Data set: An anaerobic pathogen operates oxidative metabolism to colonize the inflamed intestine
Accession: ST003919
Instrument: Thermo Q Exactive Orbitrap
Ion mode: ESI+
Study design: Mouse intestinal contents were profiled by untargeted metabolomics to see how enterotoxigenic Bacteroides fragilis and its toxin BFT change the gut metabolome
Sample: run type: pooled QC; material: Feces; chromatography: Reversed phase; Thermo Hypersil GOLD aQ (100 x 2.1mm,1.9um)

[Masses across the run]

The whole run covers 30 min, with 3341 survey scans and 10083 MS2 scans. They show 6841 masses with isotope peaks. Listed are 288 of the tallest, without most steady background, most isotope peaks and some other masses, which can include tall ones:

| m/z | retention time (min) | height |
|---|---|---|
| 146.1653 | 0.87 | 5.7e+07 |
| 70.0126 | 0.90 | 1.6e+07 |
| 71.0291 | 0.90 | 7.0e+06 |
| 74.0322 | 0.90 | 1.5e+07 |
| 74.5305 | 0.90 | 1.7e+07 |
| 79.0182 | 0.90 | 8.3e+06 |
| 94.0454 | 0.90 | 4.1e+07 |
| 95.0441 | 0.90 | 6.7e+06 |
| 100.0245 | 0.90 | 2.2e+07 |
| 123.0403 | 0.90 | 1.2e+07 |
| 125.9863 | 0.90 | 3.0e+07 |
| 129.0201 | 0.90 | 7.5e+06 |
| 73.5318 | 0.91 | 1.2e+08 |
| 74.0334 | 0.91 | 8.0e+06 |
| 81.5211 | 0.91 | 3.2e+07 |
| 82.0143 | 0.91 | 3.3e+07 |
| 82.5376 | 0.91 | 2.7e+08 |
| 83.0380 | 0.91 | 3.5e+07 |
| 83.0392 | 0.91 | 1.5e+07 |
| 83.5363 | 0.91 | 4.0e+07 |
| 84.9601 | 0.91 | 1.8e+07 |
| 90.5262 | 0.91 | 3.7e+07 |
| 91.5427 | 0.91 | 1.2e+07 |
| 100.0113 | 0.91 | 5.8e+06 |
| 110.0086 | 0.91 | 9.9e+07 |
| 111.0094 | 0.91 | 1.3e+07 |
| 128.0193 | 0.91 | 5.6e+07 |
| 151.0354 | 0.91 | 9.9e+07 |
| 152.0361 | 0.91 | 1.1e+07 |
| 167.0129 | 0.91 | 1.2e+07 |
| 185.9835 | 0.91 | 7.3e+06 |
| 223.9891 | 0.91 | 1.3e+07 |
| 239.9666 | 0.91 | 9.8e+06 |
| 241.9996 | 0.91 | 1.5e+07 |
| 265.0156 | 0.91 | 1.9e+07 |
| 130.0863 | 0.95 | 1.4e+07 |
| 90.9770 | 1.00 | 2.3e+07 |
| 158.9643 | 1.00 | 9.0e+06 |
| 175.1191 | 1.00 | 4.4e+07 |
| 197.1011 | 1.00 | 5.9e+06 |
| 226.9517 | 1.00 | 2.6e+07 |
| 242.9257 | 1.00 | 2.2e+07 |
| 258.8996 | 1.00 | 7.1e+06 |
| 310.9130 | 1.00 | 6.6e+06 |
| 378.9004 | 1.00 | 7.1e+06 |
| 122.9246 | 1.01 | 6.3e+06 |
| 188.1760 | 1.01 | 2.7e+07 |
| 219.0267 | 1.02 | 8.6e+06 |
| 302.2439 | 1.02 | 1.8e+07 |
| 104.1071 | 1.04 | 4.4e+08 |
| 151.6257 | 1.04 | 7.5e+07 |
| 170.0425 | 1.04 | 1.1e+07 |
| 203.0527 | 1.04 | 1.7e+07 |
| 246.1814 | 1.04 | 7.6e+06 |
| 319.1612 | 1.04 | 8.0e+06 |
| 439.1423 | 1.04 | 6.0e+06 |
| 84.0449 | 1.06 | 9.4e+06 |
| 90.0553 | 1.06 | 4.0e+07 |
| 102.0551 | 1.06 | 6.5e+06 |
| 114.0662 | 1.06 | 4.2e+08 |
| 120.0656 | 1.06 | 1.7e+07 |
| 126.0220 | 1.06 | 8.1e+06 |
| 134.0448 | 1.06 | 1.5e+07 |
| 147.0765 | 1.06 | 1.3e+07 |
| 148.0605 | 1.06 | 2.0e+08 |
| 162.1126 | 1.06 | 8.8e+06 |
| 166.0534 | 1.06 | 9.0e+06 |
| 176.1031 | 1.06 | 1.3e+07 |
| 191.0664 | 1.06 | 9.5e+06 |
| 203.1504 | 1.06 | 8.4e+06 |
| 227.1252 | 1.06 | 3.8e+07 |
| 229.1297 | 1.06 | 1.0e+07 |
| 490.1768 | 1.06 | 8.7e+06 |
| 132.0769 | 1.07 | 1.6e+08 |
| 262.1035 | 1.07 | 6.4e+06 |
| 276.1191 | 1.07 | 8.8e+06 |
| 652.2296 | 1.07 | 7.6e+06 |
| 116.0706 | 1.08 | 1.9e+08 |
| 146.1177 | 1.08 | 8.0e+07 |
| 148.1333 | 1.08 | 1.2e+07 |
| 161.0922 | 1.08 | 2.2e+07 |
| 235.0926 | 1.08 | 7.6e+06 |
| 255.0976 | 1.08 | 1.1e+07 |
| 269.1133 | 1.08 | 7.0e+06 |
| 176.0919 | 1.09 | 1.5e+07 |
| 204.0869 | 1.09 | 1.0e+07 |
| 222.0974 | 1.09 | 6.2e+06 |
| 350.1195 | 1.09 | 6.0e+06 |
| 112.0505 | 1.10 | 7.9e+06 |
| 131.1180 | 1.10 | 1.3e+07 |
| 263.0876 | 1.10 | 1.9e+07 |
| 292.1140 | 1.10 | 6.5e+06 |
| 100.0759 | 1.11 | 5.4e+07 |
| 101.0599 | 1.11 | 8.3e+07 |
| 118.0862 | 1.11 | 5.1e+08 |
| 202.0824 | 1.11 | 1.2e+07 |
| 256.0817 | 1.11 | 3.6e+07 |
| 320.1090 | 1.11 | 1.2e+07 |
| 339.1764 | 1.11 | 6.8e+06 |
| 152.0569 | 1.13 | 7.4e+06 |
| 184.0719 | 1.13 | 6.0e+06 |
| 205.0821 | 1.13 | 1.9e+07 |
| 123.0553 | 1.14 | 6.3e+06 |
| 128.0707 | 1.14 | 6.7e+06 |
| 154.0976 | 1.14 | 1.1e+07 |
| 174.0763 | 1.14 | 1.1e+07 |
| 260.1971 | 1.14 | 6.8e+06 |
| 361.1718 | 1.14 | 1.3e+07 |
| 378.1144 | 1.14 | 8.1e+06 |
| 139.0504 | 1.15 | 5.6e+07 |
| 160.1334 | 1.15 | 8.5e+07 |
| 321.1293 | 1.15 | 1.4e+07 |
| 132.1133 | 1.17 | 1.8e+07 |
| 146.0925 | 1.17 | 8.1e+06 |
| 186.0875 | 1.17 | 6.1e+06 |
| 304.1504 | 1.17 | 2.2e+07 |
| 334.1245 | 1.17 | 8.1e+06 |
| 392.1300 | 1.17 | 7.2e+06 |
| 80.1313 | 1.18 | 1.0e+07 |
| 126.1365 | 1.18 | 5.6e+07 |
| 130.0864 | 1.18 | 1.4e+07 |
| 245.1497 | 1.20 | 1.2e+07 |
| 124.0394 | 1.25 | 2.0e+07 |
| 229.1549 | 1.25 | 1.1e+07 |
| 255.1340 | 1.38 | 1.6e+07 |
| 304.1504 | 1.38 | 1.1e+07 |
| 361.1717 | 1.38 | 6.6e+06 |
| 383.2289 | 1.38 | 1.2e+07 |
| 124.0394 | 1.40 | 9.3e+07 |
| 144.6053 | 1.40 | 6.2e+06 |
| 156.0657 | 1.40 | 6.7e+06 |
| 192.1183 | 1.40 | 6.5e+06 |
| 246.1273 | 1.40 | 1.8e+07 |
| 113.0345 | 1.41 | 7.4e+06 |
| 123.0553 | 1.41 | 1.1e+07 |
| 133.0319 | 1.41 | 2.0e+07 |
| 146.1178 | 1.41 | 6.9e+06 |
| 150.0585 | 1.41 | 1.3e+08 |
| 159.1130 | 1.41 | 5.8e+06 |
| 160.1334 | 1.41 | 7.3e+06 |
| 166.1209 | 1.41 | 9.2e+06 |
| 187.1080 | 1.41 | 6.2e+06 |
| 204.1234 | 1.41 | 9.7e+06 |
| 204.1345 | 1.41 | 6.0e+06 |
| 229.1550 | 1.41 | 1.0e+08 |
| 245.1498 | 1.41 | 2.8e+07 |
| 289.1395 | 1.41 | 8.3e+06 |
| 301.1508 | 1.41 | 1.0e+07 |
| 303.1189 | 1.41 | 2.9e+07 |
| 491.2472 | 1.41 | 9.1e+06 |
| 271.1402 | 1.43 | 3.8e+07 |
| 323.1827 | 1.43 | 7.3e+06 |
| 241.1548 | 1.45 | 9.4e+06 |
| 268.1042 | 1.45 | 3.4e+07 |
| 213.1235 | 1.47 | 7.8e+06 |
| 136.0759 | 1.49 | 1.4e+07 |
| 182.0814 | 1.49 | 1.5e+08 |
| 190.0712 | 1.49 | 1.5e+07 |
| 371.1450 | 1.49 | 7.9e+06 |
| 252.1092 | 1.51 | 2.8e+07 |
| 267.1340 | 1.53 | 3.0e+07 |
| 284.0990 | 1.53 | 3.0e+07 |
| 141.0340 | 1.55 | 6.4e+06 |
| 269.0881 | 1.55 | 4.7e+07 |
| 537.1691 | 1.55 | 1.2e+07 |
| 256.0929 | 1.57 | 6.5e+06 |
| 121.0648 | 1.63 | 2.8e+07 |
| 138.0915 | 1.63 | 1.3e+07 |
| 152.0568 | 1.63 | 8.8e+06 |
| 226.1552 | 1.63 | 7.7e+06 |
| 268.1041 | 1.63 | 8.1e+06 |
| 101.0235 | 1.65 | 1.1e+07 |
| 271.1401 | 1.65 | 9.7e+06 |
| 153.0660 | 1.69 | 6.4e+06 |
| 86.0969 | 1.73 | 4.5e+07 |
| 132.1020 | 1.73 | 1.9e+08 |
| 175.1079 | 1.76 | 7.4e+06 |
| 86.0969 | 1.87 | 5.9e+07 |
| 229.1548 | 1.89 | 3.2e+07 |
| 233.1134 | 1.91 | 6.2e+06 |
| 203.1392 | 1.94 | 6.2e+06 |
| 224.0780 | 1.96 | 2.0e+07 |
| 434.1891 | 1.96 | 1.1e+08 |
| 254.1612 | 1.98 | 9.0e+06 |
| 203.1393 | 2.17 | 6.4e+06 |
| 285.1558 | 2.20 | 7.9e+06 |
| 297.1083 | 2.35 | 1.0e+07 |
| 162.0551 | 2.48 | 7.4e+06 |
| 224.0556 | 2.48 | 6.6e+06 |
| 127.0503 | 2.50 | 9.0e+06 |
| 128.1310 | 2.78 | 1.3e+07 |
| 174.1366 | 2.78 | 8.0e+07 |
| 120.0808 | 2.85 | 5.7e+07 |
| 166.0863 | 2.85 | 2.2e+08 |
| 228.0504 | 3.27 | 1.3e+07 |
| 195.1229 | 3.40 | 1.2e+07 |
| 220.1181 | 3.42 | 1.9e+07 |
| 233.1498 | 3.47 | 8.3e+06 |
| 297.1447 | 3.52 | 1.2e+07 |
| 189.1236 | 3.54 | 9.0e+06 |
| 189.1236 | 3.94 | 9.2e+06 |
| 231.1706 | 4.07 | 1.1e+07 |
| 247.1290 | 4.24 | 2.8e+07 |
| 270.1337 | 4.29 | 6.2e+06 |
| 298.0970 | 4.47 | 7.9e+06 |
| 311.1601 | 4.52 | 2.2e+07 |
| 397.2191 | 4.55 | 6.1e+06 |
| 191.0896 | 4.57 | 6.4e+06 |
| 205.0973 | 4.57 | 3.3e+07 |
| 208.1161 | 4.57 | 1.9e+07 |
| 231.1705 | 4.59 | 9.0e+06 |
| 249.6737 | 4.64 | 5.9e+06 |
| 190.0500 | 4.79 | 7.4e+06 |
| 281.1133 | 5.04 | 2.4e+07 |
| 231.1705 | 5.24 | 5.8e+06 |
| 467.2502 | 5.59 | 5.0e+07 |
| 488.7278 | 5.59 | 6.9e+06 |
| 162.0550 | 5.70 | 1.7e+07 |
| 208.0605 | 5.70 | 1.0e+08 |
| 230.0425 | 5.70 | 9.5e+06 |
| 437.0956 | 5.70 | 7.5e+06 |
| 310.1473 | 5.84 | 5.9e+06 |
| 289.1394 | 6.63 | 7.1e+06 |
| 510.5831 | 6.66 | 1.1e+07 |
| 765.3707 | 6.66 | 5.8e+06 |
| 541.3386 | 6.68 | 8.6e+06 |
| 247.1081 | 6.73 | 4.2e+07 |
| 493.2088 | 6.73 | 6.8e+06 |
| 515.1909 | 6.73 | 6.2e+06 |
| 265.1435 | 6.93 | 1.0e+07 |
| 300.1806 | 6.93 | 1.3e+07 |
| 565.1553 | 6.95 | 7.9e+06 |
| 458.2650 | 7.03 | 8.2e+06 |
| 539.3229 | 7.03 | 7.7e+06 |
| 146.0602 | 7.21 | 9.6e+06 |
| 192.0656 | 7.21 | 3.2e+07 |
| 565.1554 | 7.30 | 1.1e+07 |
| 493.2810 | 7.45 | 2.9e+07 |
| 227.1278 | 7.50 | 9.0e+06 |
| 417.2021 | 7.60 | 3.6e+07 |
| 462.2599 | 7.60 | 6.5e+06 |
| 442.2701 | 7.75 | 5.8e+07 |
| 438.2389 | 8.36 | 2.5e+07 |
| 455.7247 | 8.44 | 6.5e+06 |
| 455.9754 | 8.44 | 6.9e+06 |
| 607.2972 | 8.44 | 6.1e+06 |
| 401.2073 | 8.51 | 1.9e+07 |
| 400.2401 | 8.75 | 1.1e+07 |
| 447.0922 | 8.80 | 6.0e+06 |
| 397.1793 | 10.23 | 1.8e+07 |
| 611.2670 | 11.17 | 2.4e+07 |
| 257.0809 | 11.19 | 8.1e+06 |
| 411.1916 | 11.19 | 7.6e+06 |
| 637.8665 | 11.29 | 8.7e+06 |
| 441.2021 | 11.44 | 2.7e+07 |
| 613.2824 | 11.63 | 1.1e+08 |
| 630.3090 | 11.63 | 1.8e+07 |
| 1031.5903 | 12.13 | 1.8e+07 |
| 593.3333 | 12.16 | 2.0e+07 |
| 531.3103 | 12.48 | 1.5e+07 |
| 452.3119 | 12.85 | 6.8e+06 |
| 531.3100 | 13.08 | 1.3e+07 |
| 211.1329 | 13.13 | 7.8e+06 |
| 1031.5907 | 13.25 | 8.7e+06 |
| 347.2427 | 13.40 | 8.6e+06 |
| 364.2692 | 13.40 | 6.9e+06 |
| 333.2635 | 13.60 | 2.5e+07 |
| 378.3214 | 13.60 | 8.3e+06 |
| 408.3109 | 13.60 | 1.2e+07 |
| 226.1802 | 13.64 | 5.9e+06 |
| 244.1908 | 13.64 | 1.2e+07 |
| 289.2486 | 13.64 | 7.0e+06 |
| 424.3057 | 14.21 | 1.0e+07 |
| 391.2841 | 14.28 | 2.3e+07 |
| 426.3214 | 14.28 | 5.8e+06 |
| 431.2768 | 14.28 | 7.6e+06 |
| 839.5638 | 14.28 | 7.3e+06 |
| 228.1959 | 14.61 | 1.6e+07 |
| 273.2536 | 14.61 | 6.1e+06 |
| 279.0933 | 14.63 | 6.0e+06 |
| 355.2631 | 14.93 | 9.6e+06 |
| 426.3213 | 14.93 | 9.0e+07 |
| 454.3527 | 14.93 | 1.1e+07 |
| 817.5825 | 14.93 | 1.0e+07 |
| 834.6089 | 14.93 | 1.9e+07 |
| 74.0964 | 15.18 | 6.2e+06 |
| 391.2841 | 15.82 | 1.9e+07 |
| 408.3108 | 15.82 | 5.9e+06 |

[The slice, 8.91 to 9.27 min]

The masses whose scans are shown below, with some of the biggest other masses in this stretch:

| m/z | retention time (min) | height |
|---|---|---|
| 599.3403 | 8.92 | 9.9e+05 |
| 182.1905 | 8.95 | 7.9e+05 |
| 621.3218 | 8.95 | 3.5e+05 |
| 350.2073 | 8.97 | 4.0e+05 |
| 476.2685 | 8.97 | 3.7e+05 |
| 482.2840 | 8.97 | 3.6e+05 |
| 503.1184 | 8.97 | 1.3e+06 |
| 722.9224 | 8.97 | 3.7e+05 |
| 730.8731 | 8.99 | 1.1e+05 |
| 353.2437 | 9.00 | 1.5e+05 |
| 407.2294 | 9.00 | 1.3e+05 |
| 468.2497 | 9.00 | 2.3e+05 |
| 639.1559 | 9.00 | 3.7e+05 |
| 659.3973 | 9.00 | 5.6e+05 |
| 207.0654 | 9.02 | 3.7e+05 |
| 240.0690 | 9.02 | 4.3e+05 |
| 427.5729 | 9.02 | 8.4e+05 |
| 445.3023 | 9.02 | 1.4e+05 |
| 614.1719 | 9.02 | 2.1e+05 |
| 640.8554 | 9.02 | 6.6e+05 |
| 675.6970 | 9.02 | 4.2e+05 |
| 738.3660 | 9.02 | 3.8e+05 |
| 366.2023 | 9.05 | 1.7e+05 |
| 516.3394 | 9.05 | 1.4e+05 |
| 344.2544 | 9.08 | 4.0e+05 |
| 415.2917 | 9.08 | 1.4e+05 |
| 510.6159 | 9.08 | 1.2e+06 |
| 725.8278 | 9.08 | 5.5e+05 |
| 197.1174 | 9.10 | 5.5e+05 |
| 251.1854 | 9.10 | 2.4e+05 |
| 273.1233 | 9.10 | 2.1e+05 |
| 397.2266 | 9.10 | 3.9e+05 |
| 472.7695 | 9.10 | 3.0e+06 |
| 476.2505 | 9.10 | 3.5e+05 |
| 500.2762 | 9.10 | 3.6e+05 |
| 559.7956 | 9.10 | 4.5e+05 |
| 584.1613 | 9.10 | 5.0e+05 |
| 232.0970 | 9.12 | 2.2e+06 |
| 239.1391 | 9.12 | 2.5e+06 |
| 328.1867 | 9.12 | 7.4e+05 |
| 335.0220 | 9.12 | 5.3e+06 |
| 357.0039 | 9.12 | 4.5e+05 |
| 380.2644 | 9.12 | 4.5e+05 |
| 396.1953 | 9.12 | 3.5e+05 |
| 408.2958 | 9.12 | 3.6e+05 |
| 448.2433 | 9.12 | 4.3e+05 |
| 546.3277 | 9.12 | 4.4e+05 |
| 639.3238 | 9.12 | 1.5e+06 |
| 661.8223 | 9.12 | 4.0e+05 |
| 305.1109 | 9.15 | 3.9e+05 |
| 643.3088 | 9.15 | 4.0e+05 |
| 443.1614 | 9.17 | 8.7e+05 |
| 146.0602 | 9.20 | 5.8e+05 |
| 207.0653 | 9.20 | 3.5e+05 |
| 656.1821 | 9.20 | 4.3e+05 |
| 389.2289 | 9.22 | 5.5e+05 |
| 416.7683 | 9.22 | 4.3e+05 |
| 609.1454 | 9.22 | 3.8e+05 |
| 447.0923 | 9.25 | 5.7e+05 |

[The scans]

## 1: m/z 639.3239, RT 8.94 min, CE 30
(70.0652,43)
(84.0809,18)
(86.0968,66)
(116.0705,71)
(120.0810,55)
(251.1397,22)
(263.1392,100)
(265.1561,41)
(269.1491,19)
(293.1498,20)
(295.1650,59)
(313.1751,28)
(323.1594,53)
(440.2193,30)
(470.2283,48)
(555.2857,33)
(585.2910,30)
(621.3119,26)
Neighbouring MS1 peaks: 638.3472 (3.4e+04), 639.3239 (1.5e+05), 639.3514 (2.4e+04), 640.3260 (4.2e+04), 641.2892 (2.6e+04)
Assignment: Ion C30H47N4O11+, likely [M+H]+ of C30H46N4O11; structure open.
Assigned peaks:
  70.0652 C4H8N+
  84.0809 C5H10N+
  86.0968 C5H12N+
  116.0705 C5H10NO2+
  120.0810 C8H10N+
  251.1397 C13H19N2O3+
  263.1392 C14H19N2O3+
  269.1491 C13H21N2O4+
  293.1498 C15H21N2O4+
  295.1650 C15H23N2O4+
  323.1594 C16H23N2O5+
  440.2193 C26H32O6+•
  585.2910 C30H41N4O8+ (3 H2O lost)
  621.3119 C30H45N4O10+ (H2O lost)
Candidates for C30H46N4O11 [M+H]+, with the chance of each:
  CC(C)CC(NC(=O)C(NCC(=O)C(O)C(O)C(O)CO)C(C)O)C(=O)NC(Cc1ccccc1)C(=O)N1CCCC1C(=O)O (in silico) 18%
  something else 82%

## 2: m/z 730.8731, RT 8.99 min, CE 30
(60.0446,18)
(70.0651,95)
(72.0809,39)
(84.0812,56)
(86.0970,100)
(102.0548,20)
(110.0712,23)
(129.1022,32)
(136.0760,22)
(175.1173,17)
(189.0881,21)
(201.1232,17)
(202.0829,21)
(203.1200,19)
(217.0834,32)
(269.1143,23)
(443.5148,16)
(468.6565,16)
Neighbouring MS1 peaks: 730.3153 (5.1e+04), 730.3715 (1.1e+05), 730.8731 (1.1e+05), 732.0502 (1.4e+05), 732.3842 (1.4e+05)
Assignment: Low-mass fragments fit 136.0760 C8H10NO+, 129.1022 C6H13N2O+, 110.0712 C5H8N3+, 102.0548 C4H8NO2+, 86.0970 C5H12N+, 84.0812 C5H10N+, 72.0809 C4H10N+, 70.0651 C4H8N+, 60.0446 C2H6NO+. The spectrum may be mixed.

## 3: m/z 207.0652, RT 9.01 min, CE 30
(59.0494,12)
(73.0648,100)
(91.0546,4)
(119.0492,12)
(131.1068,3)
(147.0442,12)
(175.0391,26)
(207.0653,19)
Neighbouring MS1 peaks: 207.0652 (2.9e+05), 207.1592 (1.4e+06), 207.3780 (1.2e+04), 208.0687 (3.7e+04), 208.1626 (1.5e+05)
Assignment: The ion is C11H11O4+. The spectrum may be mixed.

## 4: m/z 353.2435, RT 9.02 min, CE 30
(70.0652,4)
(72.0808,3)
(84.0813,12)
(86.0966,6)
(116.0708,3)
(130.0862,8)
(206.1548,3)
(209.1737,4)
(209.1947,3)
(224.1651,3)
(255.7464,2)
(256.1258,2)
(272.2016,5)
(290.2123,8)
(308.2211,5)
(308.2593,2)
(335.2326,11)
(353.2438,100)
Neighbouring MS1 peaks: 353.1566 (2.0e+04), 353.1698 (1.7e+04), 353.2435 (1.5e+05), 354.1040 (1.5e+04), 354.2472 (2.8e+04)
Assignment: Ion C19H33N2O4+, likely [M+H]+ of C19H32N2O4; structure open.
Assigned peaks:
  70.0652 C4H8N+
  72.0808 C4H10N+
  84.0813 C5H10N+
  86.0966 C5H12N+
  116.0708 C5H10NO2+
  130.0862 C6H12NO2+
  206.1548 C13H20NO+
  224.1651 C13H22NO2+
  272.2016 C18H26NO+
  290.2123 C18H28NO2+ (CH5NO2 lost)
  335.2326 C19H31N2O3+ (H2O lost)
  353.2438 precursor
Candidates for C19H32N2O4 [M+H]+, with the chance of each:
  CC(C)CC(=NCCCCC(N)C(=O)O)C1=C(O)CC(C)(C)CC1=O 13%
  something else 87%

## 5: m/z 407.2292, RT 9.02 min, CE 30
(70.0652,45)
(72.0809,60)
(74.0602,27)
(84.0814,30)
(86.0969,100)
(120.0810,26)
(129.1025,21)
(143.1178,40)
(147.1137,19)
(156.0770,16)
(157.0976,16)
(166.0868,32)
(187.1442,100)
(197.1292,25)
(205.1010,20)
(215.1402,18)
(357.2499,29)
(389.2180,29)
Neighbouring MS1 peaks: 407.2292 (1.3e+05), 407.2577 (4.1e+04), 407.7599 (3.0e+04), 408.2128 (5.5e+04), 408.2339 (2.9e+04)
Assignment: Ion formula probably C20H31N4O5+.
Assigned peaks:
  70.0652 C4H8N+
  72.0809 C4H10N+
  74.0602 C3H8NO+
  84.0814 C5H10N+
  86.0969 C5H12N+
  120.0810 C8H10N+
  129.1025 C6H13N2O+
  143.1178 C7H15N2O+
  147.1137 C6H15N2O2+
  156.0770 C6H10N3O2+
  157.0976 C7H13N2O2+
  166.0868 C9H12NO2+
  187.1442 C9H19N2O2+
  197.1292 C10H17N2O2+
  205.1010 C16H13+
  215.1402 C10H19N2O3+
  389.2180 C20H29N4O4+ (H2O lost)
Candidates for C20H30N4O5 [M+H]+, with the chance of each:
  CC(NC(=O)C(C)NC(=O)C(N)C(C)C)C(=O)NC(Cc1ccccc1)C(=O)O 14%
  Leu-Gln-Phe, CC(C)CC(N)C(=O)NC(CCC(N)=O)C(=O)NC(Cc1ccccc1)C(=O)O 12%
  Gln-Ile-Phe, CCC(C)C(NC(=O)C(N)CCC(N)=O)C(=O)NC(Cc1ccccc1)C(=O)O 4%
  something else 70%

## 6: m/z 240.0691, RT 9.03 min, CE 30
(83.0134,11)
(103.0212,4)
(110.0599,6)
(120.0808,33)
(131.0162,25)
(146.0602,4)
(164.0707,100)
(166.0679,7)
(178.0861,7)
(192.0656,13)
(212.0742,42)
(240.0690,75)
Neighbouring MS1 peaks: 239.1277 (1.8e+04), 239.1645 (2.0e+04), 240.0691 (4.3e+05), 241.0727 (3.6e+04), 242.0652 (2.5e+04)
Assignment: Ion formula probably C11H14NO3S+.
Assigned peaks:
  83.0134 C4H3O2+
  110.0599 C6H8NO+
  120.0808 C8H10N+
  131.0162 C5H7O2S+
  164.0707 C9H10NO2+ (C2H4OS lost)
  166.0679 C9H12NS+ (C2H2O3 lost)
  178.0861 C10H12NO2+ (CH2OS lost)
  192.0656 C10H10NO3+ (CH4S lost)
  212.0742 C10H14NO2S+ (CO lost)
  240.0690 precursor
Candidates for C11H13NO3S [M+H]+, with the chance of each:
  CSCCC1C(=O)OCc2ccc(C=O)n21 10%
  something else 90%

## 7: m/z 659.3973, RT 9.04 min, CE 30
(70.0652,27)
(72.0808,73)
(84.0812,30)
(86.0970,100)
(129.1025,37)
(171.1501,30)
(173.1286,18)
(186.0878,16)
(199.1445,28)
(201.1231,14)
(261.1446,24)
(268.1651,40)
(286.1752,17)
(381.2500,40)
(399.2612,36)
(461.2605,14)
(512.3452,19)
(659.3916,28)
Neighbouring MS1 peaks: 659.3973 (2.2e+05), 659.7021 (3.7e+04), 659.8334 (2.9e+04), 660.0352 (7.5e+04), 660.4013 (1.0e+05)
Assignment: Ion C30H55N6O10+, likely [M+H]+ of C30H54N6O10; structure open.
Assigned peaks:
  70.0652 C4H8N+
  72.0808 C4H10N+
  84.0812 C5H10N+
  86.0970 C5H12N+
  129.1025 C6H13N2O+
  171.1501 C9H19N2O+
  173.1286 C8H17N2O2+
  186.0878 C7H12N3O3+
  199.1445 C10H19N2O2+
  201.1231 C9H17N2O3+
  261.1446 C11H21N2O5+
  268.1651 C13H22N3O3+
  286.1752 C11H22N6O3+•
  399.2612 C19H35N4O5+
  461.2605 C20H37N4O8+
  659.3916 precursor

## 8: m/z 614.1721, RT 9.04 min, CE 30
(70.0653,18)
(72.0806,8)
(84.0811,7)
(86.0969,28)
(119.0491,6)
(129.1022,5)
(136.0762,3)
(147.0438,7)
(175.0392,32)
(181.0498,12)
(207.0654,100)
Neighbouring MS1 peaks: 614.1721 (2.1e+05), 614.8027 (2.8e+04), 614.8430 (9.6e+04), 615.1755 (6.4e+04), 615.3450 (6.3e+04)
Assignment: The ion is C26H32NO16+.
Assigned peaks:
  119.0491 C8H7O+
  147.0438 C9H7O2+
  175.0392 C10H7O3+
  181.0498 C9H9O4+
  207.0654 C11H11O4+

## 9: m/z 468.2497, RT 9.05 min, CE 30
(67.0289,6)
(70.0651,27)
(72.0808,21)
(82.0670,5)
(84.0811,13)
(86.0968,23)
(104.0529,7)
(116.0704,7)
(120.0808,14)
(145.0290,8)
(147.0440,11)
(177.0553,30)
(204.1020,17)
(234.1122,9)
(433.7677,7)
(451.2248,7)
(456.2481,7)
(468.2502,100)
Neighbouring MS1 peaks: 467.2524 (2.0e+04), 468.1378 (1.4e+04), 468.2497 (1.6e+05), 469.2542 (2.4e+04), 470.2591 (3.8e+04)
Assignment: [M+H]+ of C26H33N3O5; a weak lead is COc1cc(C=CC(=O)N(CCCCN)CCCNC(=O)C=Cc2ccc(O)cc2)ccc1O or something close to it.
Assigned peaks:
  67.0289 C3H3N2+
  70.0651 C4H8N+
  72.0808 C4H10N+
  84.0811 C5H10N+
  86.0968 C5H12N+
  116.0704 C5H10NO2+
  120.0808 C8H10N+
  145.0290 C9H5O2+
  147.0440 C9H7O2+
  177.0553 C10H9O3+
  204.1020 C12H14NO2+
  234.1122 C13H16NO3+
  468.2502 precursor
Candidates for C26H33N3O5 [M+H]+, with the chance of each:
  COc1cc(C=CC(=O)N(CCCCN)CCCNC(=O)C=Cc2ccc(O)cc2)ccc1O 8%
  COc1cc(C=CC(=O)NCCCCNCCCNC(=O)C=Cc2ccc(O)cc2)ccc1O 7%
  COc1cc(C=CC(=O)NCCCN(CCCCN)C(=O)C=Cc2ccc(O)cc2)ccc1O 6%
  COc1cc(C=CC(=O)NCCCNCCCCNC(=O)C=Cc2ccc(O)cc2)ccc1O 6%
  something else 73%

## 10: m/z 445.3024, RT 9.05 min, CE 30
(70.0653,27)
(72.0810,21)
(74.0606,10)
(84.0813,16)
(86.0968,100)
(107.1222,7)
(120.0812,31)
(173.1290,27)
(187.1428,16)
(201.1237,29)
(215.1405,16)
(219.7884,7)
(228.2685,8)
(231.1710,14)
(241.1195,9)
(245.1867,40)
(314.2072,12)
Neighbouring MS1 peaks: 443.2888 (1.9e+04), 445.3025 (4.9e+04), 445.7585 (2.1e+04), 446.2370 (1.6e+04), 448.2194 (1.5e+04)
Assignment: Ion C21H41N4O6+, likely [M+H]+ of C21H40N4O6; structure open.
Assigned peaks:
  70.0653 C4H8N+
  72.0810 C4H10N+
  74.0606 C3H8NO+
  84.0813 C5H10N+
  86.0968 C5H12N+
  120.0812 C8H10N+
  173.1290 C8H17N2O2+
  201.1237 C9H17N2O3+
  228.2685 C15H34N+
  231.1710 C11H23N2O3+
  241.1195 C11H17N2O4+
  245.1867 C12H25N2O3+
  314.2072 C15H28N3O4+

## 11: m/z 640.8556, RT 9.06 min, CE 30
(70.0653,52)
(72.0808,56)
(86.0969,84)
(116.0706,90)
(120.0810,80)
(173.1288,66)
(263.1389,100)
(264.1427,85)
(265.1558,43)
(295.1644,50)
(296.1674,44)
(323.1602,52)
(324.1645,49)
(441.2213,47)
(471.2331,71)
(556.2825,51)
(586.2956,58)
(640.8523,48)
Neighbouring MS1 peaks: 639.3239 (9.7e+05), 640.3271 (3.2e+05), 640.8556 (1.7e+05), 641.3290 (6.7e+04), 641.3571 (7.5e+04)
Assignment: Low-mass fragments fit 173.1288 C8H17N2O2+, 120.0810 C8H10N+, 116.0706 C5H10NO2+, 86.0969 C5H12N+, 72.0808 C4H10N+, 70.0653 C4H8N+. The spectrum may be mixed.

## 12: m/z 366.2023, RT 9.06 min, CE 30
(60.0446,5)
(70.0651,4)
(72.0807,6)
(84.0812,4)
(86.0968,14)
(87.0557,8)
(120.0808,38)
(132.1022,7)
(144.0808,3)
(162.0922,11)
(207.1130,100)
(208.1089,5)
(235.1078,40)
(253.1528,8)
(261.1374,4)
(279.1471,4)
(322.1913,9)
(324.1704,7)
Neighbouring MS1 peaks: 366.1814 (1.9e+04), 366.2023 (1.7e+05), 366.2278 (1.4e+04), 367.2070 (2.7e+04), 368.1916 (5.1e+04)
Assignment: Ion C18H28N3O5+, likely [M+H]+ of C18H27N3O5; structure open.
Assigned peaks:
  60.0446 C2H6NO+
  72.0807 C4H10N+
  84.0812 C5H10N+
  86.0968 C5H12N+
  87.0557 C3H7N2O+
  120.0808 C8H10N+
  132.1022 C6H14NO2+
  162.0922 C10H12NO+
  207.1130 C11H15N2O2+
  208.1089 C10H14N3O2+
  235.1078 C12H15N2O3+
Candidates for C18H27N3O5 [M+H]+, with the chance of each:
  Ser-Phe-Leu, CC(C)CC(NC(=O)C(Cc1ccccc1)NC(=O)C(N)CO)C(=O)O 20%
  Ser-Phe-Ile, CCC(C)C(NC(=O)C(Cc1ccccc1)NC(=O)C(N)CO)C(=O)O 14%
  something else 66%

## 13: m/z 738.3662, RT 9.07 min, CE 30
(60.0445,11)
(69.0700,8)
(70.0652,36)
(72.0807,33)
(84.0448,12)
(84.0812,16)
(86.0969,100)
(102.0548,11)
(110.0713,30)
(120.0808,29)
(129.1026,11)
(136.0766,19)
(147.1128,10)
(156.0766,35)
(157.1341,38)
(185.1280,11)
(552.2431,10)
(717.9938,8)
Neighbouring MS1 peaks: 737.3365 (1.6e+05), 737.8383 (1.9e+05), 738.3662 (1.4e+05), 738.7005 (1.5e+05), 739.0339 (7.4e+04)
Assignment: Low-mass fragments fit 157.1341 C8H17N2O+, 156.0766 C6H10N3O2+, 147.1128 C6H15N2O2+, 129.1026 C6H13N2O+, 120.0808 C8H10N+, 110.0713 C5H8N3+, 102.0548 C4H8NO2+, 86.0969 C5H12N+, 84.0812 C5H10N+, 84.0448 C4H6NO+, 72.0807 C4H10N+, 70.0652 C4H8N+, 69.0700 C5H9+, 60.0445 C2H6NO+. The spectrum may be mixed.

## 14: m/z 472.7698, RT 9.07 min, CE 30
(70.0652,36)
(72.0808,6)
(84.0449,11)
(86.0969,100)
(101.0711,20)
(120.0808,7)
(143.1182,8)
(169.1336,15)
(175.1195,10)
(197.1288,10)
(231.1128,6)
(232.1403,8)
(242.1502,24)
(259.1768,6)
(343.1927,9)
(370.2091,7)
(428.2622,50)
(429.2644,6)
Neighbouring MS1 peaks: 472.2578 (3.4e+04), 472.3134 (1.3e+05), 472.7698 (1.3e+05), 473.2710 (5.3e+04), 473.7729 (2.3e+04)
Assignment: Likely multiply charged ion. This ion alone may not settle the call. The spectrum may be mixed.

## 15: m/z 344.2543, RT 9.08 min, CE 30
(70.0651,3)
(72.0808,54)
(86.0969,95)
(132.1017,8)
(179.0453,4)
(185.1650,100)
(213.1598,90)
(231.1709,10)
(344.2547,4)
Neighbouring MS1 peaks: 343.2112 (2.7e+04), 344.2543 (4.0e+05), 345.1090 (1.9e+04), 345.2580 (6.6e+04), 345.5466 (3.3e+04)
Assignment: Ion C17H34N3O4+, likely [M+H]+ of C17H33N3O4; structure open.
Assigned peaks:
  72.0808 C4H10N+
  86.0969 C5H12N+
  132.1017 C6H14NO2+
  185.1650 C10H21N2O+
  213.1598 C11H21N2O2+
  231.1709 C11H23N2O3+
  344.2547 precursor
Candidates for C17H33N3O4 [M+H]+, with the chance of each:
  Val-Ile-Ile, CCC(C)C(NC(=O)C(NC(=O)C(N)C(C)C)C(C)CC)C(=O)O 6%
  Val-Ile-Leu, CCC(C)C(NC(=O)C(N)C(C)C)C(=O)NC(CC(C)C)C(=O)O 4%
  Val-Leu-Ile, CCC(C)C(NC(=O)C(CC(C)C)NC(=O)C(N)C(C)C)C(=O)O 3%
  something else 87%

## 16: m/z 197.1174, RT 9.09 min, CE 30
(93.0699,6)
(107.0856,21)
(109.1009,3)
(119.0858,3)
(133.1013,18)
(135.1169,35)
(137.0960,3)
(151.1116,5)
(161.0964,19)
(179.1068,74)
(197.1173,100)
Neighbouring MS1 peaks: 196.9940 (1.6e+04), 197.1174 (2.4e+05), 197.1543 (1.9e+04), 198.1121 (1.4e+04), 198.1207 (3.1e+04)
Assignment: Putatively Loliolide (C11H16O3, [M+H]+): C1C(O)CC2(C)OC(=O)C=C2C1(C)C.
Assigned peaks:
  93.0699 C7H9+
  107.0856 C8H11+ (C3H6O3 lost)
  109.1009 C8H13+ (C3H4O3 lost)
  119.0858 C9H11+ (C2H6O3 lost)
  133.1013 C10H13+ (CH2O2 + H2O lost)
  135.1169 C10H15+ (CH2O3 lost)
  137.0960 C9H13O+ (C2H4O2 lost)
  151.1116 C10H15O+ (CH2O2 lost)
  161.0964 C11H13O+ (2 H2O lost)
  179.1068 C11H15O2+ (H2O lost)
  197.1173 precursor

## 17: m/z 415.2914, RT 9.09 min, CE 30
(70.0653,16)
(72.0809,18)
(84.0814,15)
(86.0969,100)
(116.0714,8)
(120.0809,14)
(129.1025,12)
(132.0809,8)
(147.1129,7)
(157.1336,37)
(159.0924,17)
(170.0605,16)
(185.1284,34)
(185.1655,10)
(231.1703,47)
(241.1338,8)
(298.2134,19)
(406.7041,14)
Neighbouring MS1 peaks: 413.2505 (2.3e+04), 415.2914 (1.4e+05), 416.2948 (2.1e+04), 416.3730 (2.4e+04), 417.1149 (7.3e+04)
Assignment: Ion C20H39N4O5+, likely [M+H]+ of C20H38N4O5; structure open. Class: Polypeptides.
Assigned peaks:
  70.0653 C4H8N+
  72.0809 C4H10N+
  84.0814 C5H10N+
  86.0969 C5H12N+
  116.0714 C5H10NO2+
  120.0809 C8H10N+
  129.1025 C6H13N2O+
  132.0809 C9H10N+
  147.1129 C6H15N2O2+
  157.1336 C8H17N2O+
  159.0924 C10H11N2+
  170.0605 C11H8NO+
  185.1284 C9H17N2O2+
  185.1655 C10H21N2O+
  231.1703 C11H23N2O3+
  298.2134 C15H28N3O3+

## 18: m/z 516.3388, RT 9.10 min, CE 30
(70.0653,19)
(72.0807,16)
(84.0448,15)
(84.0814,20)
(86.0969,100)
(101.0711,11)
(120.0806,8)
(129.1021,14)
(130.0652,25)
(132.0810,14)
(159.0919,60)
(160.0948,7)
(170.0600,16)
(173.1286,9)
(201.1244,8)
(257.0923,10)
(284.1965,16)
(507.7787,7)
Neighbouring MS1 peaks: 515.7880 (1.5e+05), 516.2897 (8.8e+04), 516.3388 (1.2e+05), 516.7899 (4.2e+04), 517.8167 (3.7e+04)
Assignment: Ion formula probably C24H46N5O7+. The call may need more than this one scan. The spectrum may be mixed.
Assigned peaks:
  70.0653 C4H8N+
  72.0807 C4H10N+
  84.0448 C4H6NO+
  84.0814 C5H10N+
  86.0969 C5H12N+
  101.0711 C4H9N2O+
  120.0806 C8H10N+
  129.1021 C6H13N2O+
  130.0652 C9H8N+
  132.0810 C9H10N+
  159.0919 C10H11N2+
  170.0600 C11H8NO+
  173.1286 C8H17N2O2+
  201.1244 C9H17N2O3+
  257.0923 C14H13N2O3+
  284.1965 C14H26N3O3+

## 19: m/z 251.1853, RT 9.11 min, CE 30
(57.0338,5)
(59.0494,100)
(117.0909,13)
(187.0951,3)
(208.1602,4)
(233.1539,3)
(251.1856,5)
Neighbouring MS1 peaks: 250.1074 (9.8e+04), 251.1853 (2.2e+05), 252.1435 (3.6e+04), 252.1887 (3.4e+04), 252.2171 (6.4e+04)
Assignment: [M+H]+ of C12H26O5; best candidate, uncertain: Tetrapropylene glycol, CC(O)COC(C)COC(C)COC(C)CO.
Assigned peaks:
  57.0338 C3H5O+
  59.0494 C3H7O+
  117.0909 C6H13O2+
  251.1856 precursor
Candidates for C12H26O5 [M+H]+, with the chance of each:
  Tetrapropylene glycol, CC(O)COC(C)COC(C)COC(C)CO 52%
  CC(O)COCC(C)OC(C)COCC(C)O 7%
  1-[2-[2-(2-hydroxypropoxy)propoxy]propoxy]propan-2-ol, CC(O)COCC(C)OCC(C)OCC(C)O 6%
  3-[3-[3-(3-hydroxypropoxy)propoxy]propoxy]propan-1-ol, OCCCOCCCOCCCOCCCO 4%
  something else 31%

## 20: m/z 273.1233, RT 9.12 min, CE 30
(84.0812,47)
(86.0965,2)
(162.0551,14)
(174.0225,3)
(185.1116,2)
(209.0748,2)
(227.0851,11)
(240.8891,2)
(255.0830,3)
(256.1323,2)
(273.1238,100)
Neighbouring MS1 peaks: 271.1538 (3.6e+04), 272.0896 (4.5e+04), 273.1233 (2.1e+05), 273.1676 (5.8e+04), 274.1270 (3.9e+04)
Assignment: Ion formula probably C15H17N2O3+.
Assigned peaks:
  84.0812 C5H10N+
  86.0965 C5H12N+
  162.0551 C9H8NO2+
  273.1238 precursor
Candidates for C15H16N2O3 [M+H]+, with the chance of each:
  N-(2-oxochromen-6-yl)piperidine-2-carboxamide, O=C(Nc1ccc2oc(=O)ccc2c1)C1CCCCN1 7%
  1-oxo-2-[(3S)-2-oxoazepan-3-yl]-3H-isoindole-4-carbaldehyde, O=Cc1cccc2c1CN(C1CCCCNC1=O)C2=O 4%
  4-methyl-2-[(3S)-2-oxoazepan-3-yl]isoindole-1,3-dione, Cc1cccc2c1C(=O)N(C1CCCCNC1=O)C2=O 3%
  something else 86%

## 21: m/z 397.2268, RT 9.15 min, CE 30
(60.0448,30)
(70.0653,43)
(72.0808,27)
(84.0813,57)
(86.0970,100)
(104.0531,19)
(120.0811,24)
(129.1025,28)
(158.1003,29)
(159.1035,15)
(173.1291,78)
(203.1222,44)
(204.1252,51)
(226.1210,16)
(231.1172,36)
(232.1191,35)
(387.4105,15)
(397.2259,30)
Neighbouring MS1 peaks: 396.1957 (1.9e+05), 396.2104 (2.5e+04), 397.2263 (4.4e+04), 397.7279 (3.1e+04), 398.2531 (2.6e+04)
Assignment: Low-mass fragments fit 173.1291 C8H17N2O2+, 129.1025 C6H13N2O+, 120.0811 C8H10N+, 86.0970 C5H12N+, 84.0813 C5H10N+, 72.0808 C4H10N+, 70.0653 C4H8N+, 60.0448 C2H6NO+. The spectrum may be mixed.

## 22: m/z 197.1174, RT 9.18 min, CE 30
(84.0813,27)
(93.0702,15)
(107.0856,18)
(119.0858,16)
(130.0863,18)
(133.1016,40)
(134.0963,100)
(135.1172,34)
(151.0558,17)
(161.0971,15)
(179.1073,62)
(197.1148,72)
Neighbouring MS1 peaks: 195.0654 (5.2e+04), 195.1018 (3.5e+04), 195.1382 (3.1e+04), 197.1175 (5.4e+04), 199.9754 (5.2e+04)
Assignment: Precursor loses H2O to 179.1073, 2 H2O to 161.0971, CH2O2 + H2O to 133.1016. Low-mass fragments fit 135.1172 C10H15+, 134.0963 C9H12N+, 133.1016 C10H13+, 130.0863 C6H12NO2+, 119.0858 C9H11+, 107.0856 C8H11+, 93.0702 C7H9+.

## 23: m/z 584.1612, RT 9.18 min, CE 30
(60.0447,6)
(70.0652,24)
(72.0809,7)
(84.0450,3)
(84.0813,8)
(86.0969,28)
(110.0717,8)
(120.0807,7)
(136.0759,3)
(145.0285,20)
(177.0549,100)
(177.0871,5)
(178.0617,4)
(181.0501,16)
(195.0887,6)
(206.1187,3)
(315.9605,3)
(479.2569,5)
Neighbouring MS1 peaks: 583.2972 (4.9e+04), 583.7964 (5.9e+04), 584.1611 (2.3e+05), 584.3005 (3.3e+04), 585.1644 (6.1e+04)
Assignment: Ion formula probably C25H30NO15+.
Assigned peaks:
  145.0285 C9H5O2+
  177.0549 C10H9O3+
  181.0501 C9H9O4+

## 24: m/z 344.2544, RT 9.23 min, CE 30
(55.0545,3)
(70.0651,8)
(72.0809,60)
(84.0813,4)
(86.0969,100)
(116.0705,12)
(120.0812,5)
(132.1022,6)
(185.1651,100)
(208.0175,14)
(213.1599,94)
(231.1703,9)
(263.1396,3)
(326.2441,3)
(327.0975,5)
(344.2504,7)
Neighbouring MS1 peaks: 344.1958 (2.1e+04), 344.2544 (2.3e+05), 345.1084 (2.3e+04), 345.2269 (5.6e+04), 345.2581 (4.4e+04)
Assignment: Ion C17H34N3O4+, likely [M+H]+ of C17H33N3O4; structure open.
Assigned peaks:
  70.0651 C4H8N+
  72.0809 C4H10N+
  84.0813 C5H10N+
  86.0969 C5H12N+
  116.0705 C5H10NO2+
  120.0812 C8H10N+
  132.1022 C6H14NO2+
  185.1651 C10H21N2O+
  213.1599 C11H21N2O2+
  231.1703 C11H23N2O3+
Candidates for C17H33N3O4 [M+H]+, with the chance of each:
  Val-Ile-Ile, CCC(C)C(NC(=O)C(NC(=O)C(N)C(C)C)C(C)CC)C(=O)O 6%
  Val-Ile-Leu, CCC(C)C(NC(=O)C(N)C(C)C)C(=O)NC(CC(C)C)C(=O)O 4%
  Val-Leu-Ile, CCC(C)C(NC(=O)C(CC(C)C)NC(=O)C(N)C(C)C)C(=O)O 3%
  something else 87%

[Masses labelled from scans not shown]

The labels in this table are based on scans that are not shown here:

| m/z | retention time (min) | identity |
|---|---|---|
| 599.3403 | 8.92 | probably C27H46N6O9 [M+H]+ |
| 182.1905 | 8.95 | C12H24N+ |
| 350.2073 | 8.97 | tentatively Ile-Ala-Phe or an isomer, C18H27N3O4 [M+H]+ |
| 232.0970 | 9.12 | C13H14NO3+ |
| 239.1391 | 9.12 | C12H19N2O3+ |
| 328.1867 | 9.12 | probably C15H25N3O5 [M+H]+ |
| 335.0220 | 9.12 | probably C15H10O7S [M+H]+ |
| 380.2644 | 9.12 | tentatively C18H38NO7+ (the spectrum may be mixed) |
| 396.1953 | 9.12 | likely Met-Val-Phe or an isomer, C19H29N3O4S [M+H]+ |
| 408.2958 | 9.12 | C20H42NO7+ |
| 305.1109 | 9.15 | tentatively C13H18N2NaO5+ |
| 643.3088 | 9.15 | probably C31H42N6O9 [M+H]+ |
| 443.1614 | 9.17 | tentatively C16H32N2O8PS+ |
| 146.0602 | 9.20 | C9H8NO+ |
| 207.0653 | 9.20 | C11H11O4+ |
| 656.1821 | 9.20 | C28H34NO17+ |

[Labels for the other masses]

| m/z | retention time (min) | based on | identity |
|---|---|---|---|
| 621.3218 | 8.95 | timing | probably [M+Na]+ of the molecule that gives 599.3403 (C27H46N6O9) |
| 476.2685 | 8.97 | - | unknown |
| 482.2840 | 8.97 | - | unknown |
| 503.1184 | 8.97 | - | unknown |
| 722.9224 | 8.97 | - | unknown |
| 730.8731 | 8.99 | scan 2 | unknown |
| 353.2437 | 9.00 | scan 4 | probably C19H32N2O4 [M+H]+ |
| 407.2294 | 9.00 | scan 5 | tentatively C20H31N4O5+ |
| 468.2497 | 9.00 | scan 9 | tentatively COc1cc(C=CC(=O)N(CCCCN)CCCNC(=O)C=Cc2ccc(O)cc2)ccc1O or an isomer, C26H33N3O5 [M+H]+ |
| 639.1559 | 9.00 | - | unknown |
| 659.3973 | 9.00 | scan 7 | probably C30H54N6O10 [M+H]+ |
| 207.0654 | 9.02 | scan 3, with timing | C11H11O4+, probably an in-source fragment of the molecule that gives 614.1719 (C26H32NO16+) |
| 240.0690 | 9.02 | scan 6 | tentatively C11H14NO3S+ |
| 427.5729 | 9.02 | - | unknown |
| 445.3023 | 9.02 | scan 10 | probably C21H40N4O6 [M+H]+ |
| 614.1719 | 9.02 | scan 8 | C26H32NO16+ |
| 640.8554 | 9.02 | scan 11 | unknown |
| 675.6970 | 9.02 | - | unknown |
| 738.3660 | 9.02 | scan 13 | unknown |
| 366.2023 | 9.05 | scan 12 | probably C18H27N3O5 [M+H]+ |
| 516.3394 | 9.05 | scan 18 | tentatively C24H46N5O7+ (the spectrum may be mixed) |
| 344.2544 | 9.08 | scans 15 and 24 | probably C17H33N3O4 [M+H]+ |
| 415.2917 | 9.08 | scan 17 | probably C20H38N4O5 [M+H]+ |
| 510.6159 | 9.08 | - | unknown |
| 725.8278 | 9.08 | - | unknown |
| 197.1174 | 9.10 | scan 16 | putatively Loliolide, C11H16O3 [M+H]+ |
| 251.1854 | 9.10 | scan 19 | tentatively Tetrapropylene glycol, C12H26O5 [M+H]+, usually a lab contaminant |
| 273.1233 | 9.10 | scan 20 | tentatively C15H17N2O3+ |
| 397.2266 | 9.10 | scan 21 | unknown |
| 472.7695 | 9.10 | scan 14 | probably a multiply charged ion |
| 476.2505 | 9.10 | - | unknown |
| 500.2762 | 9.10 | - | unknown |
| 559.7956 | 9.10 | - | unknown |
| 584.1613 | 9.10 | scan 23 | tentatively C25H30NO15+ |
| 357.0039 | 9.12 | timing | probably [M+Na]+ of the molecule that gives 335.0220 (C15H10O7S) |
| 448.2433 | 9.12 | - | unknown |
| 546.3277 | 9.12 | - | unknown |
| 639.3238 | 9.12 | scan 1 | probably C30H46N4O11 [M+H]+ |
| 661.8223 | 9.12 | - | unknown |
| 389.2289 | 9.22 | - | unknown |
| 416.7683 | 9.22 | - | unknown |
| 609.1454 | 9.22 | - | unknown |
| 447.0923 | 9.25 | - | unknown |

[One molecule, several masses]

- At 8.92 min, 2 masses probably come from one molecule, C27H46N6O9: 599.3403 [M+H]+ and 621.3218 [M+Na]+.
- At 9.12 min, 2 masses probably come from one molecule, C15H10O7S: 335.0220 [M+H]+ and 357.0039 [M+Na]+.